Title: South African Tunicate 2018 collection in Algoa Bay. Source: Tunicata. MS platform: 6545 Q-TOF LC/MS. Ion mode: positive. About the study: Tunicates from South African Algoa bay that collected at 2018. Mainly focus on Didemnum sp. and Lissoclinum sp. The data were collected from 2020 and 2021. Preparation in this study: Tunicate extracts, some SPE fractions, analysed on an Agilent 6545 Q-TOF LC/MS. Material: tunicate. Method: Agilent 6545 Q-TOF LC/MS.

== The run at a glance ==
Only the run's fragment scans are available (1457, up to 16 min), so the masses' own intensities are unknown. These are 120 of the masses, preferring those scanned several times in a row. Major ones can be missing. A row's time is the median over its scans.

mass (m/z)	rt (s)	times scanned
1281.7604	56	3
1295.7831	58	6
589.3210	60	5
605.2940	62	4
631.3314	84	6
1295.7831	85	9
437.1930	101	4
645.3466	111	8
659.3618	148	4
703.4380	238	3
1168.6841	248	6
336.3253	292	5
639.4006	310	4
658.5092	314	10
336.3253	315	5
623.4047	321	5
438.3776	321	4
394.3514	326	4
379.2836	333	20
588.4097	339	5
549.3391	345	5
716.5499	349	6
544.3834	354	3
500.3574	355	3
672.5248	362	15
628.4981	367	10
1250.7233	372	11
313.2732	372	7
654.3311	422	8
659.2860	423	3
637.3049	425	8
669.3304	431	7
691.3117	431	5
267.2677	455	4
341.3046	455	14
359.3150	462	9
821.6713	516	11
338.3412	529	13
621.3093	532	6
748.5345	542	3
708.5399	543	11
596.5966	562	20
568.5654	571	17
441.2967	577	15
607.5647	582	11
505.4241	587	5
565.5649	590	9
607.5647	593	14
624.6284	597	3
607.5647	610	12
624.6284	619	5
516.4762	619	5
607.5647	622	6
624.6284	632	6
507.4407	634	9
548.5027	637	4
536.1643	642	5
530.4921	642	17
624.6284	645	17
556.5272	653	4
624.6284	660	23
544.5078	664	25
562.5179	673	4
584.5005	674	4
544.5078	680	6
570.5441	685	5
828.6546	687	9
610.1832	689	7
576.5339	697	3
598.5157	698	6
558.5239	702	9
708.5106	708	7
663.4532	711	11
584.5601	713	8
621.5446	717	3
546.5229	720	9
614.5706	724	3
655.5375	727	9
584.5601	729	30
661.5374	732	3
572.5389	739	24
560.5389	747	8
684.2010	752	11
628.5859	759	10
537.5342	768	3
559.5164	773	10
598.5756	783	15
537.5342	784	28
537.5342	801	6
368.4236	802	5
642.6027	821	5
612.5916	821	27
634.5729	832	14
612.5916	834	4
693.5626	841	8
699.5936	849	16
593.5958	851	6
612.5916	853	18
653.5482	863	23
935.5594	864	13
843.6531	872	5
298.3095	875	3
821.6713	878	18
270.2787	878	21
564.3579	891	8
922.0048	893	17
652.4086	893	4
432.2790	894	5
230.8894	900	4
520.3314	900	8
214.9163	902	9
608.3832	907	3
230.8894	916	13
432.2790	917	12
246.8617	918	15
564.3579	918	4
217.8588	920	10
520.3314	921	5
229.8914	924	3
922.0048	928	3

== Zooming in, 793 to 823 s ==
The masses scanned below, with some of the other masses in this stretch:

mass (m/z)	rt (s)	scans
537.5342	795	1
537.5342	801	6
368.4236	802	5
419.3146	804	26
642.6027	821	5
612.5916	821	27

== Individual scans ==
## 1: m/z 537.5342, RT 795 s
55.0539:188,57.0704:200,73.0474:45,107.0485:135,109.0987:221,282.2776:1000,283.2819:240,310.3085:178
Likely formula C34H68N2O2 ([M+H]+, ion C34H69N2O2+). Estimated probability 0.93.
Chance of each structure for C34H68N2O2 [M+H]+:
  N-[2-(hexadecanoylamino)ethyl]hexadecanamide, CCCCCCCCCCCCCCCC(=O)NCCNC(=O)CCCCCCCCCCCCCCC, p=50%
  not listed, p=50%
Peak assignments:
  m/z 55.0539 C4H7+
  m/z 57.0704 C4H9+
  m/z 107.0485 C7H7O+
  m/z 282.2776 C18H36NO+
  m/z 310.3085 C20H40NO+

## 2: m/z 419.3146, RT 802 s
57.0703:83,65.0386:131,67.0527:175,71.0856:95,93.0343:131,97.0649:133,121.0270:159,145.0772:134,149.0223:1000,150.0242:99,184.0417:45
Formula C26H42O4, ion [M+H]+. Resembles Diisononyl phthalate (CC(C)CCCCCCOC(=O)c1ccccc1C(=O)OCCCCCCC(C)C) but not peak for peak; possibly an isomer. Class: Benzenoids / Benzene and substituted derivatives.
Peak assignments:
  m/z 57.0703 C4H9+
  m/z 65.0386 C5H5+
  m/z 71.0856 C5H11+
  m/z 93.0343 C6H5O+
  m/z 149.0223 C8H5O3+

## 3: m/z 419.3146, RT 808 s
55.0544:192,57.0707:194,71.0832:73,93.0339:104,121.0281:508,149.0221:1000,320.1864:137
[M+H]+ of C26H42O4; a weak lead is Diisononyl phthalate, CC(C)CCCCCCOC(=O)c1ccccc1C(=O)OCCCCCCC(C)C or something close to it.

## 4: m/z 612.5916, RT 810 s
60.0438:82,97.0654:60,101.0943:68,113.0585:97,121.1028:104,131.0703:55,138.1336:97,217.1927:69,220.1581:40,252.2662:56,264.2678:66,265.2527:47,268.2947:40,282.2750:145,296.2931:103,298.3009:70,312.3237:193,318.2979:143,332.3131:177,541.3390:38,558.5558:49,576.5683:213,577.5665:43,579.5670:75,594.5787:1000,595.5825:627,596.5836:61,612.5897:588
The ion is C38H78NO4+. A better scan would help confirm this.

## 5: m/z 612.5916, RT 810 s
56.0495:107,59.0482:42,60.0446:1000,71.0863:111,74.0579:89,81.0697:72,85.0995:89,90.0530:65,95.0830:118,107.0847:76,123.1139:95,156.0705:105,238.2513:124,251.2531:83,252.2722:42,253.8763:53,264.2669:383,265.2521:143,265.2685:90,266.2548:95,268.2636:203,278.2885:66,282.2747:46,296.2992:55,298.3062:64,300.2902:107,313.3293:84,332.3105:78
Probably Cer 38:0;O3, C38H77NO4, as [M+H]+. Estimated probability 0.74.
Peak assignments:
  m/z 56.0495 C3H6N+
  m/z 59.0482 C3H7O+
  m/z 60.0446 C2H6NO+
  m/z 71.0863 C5H11+
  m/z 81.0697 C6H9+
  m/z 107.0847 C8H11+
  m/z 264.2669 C18H34N+
  m/z 265.2521 C18H33O+
  m/z 268.2636 C17H34NO+
  m/z 300.2902 C18H38NO2+

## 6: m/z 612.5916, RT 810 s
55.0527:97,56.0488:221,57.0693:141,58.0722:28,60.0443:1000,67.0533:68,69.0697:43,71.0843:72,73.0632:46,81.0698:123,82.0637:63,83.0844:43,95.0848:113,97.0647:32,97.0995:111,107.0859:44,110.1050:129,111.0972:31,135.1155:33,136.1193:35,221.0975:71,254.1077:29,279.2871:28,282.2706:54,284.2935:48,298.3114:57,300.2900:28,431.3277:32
[M+H]+ of Cer 38:0;O3, C38H77NO4. Estimated probability 0.92.
Peak assignments:
  m/z 56.0488 C3H6N+
  m/z 57.0693 C4H9+
  m/z 60.0443 C2H6NO+
  m/z 67.0533 C5H7+
  m/z 69.0697 C5H9+
  m/z 81.0698 C6H9+
  m/z 95.0848 C7H11+
  m/z 107.0859 C8H11+
  m/z 284.2935 C18H38NO+
  m/z 298.3114 C19H40NO+

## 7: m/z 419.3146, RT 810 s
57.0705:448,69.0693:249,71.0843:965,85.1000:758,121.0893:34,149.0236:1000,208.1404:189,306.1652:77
The ion is C26H43O4+. A better scan would help confirm this.

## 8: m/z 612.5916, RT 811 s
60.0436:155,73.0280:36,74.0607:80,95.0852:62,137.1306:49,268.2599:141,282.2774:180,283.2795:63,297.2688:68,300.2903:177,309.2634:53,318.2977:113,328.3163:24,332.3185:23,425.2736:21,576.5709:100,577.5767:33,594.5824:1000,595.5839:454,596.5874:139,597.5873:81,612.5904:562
Likely formula C38H77NO4 ([M+H]+, ion C38H78NO4+). Estimated probability 0.97. Class: Sphingolipids.
Peak assignments:
  m/z 60.0436 C2H6NO+
  m/z 74.0607 C3H8NO+
  m/z 95.0852 C7H11+
  m/z 282.2774 C18H36NO+
  m/z 300.2903 C18H38NO2+
  m/z 576.5709 C38H74NO2+ (loss of 2 H2O)
  m/z 594.5824 C38H76NO3+ (loss of H2O)
  m/z 612.5904 C38H78NO4+ precursor

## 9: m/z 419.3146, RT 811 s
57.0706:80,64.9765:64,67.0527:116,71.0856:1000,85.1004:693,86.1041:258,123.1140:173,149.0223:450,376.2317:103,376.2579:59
Likely formula C26H42O4 ([M+H]+, ion C26H43O4+). Estimated probability 0.95. Class: Benzene and substituted derivatives.
Peak assignments:
  m/z 57.0706 C4H9+
  m/z 71.0856 C5H11+
  m/z 85.1004 C6H13+
  m/z 149.0223 C8H5O3+

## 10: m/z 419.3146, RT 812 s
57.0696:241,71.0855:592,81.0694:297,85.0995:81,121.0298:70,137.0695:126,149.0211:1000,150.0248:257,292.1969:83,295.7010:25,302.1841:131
The ion is C26H43O4+. A better scan would help confirm this. Some main peaks are unassigned, so the spectrum may be mixed.

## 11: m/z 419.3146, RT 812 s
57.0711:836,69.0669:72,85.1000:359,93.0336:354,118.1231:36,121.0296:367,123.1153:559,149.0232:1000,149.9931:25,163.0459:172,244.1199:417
Likely formula C26H42O4 ([M+H]+, ion C26H43O4+).

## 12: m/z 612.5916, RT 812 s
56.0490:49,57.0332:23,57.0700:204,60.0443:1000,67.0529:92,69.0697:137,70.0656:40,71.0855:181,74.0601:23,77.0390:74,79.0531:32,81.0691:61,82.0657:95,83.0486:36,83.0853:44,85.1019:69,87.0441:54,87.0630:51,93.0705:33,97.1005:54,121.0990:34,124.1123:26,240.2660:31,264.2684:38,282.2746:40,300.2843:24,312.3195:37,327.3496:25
[M+H]+ of Cer 38:0;O3, C38H77NO4. Estimated probability 0.94.
Peak assignments:
  m/z 56.0490 C3H6N+
  m/z 57.0700 C4H9+
  m/z 60.0443 C2H6NO+
  m/z 69.0697 C5H9+
  m/z 70.0656 C4H8N+
  m/z 71.0855 C5H11+
  m/z 77.0390 C6H5+
  m/z 81.0691 C6H9+
  m/z 82.0657 C5H8N+
  m/z 83.0853 C6H11+
  m/z 85.1019 C6H13+
  m/z 87.0441 C4H7O2+
  m/z 97.1005 C7H13+

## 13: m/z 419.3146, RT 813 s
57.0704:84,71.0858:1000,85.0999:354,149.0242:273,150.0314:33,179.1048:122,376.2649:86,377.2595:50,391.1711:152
Likely formula C26H42O4 ([M+H]+, ion C26H43O4+). Estimated probability 0.92. Class: Benzene and substituted derivatives. A better scan would help confirm this.
Peak assignments:
  m/z 57.0704 C4H9+
  m/z 71.0858 C5H11+

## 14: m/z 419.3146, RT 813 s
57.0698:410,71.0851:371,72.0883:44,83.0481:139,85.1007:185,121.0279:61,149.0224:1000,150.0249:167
Neutral formula C26H42O4 ([M+H]+); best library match Diisononyl phthalate, SMILES C(CCCC(C)C)CCOC(=O)c1ccccc1C(=O)OCCCCCCC(C)C. Stereochemistry is not determined. Compound class: Benzenoids > Benzene and substituted derivatives.
Peak assignments:
  m/z 57.0698 C4H9+
  m/z 71.0851 C5H11+
  m/z 85.1007 C6H13+
  m/z 121.0279 C7H5O2+
  m/z 149.0224 C8H5O3+

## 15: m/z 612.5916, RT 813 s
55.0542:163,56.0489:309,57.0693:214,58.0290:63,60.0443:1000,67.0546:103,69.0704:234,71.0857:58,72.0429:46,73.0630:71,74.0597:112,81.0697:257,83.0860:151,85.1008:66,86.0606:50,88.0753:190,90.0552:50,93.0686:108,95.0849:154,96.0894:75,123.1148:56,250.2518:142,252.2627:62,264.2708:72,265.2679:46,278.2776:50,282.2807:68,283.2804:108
[M+H]+ of Cer 38:0;O3, C38H77NO4. Estimated probability 0.92.
Peak assignments:
  m/z 55.0542 C4H7+
  m/z 56.0489 C3H6N+
  m/z 57.0693 C4H9+
  m/z 58.0290 C2H4NO+
  m/z 60.0443 C2H6NO+
  m/z 67.0546 C5H7+
  m/z 69.0704 C5H9+
  m/z 71.0857 C5H11+
  m/z 74.0597 C3H8NO+
  m/z 81.0697 C6H9+
  m/z 83.0860 C6H11+
  m/z 85.1008 C6H13+
  m/z 86.0606 C4H8NO+
  m/z 88.0753 C4H10NO+
  m/z 90.0552 C3H8NO2+
  m/z 95.0849 C7H11+
  m/z 250.2518 C17H32N+

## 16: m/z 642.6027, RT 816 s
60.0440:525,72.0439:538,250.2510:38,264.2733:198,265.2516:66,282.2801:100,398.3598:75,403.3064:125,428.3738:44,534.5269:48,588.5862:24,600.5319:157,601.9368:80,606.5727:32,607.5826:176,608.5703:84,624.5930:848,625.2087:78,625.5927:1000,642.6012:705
The ion is C39H80NO5+. Estimated probability 0.96. Class: Sphingolipids.
Peak assignments:
  m/z 60.0440 C2H6NO+
  m/z 72.0439 C3H6NO+
  m/z 265.2516 C18H33O+
  m/z 282.2801 C18H36NO+
  m/z 428.3738 C25H50NO4+
  m/z 624.5930 C39H78NO4+ (loss of H2O)
  m/z 642.6012 C39H80NO5+ precursor

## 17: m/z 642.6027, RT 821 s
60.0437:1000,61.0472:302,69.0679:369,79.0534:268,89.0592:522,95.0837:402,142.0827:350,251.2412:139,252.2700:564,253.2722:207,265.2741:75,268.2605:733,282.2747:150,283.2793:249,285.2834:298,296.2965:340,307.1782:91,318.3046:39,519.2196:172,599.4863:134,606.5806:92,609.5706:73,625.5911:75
Likely formula C39H79NO5 ([M+H]+, ion C39H80NO5+). Some main peaks are unassigned, so the spectrum may be mixed.

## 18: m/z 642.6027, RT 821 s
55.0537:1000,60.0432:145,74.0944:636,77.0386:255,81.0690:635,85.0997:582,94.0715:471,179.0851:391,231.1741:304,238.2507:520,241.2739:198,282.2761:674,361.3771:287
Best ion formula, uncertain: C39H80NO5+.

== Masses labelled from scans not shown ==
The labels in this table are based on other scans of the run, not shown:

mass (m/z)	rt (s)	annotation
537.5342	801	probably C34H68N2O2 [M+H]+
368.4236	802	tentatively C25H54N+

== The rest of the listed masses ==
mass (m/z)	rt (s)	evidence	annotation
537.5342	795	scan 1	probably C34H68N2O2 [M+H]+
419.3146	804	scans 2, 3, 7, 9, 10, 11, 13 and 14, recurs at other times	putatively Diisononyl phthalate or an isomer, C26H42O4 [M+H]+, usually a lab contaminant (perhaps background, or a peak's tail)
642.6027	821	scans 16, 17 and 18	probably C39H79NO5 [M+H]+ (the spectrum may be mixed)
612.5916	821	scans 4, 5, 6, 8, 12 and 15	likely Cer 38:0;O3, C38H77NO4 [M+H]+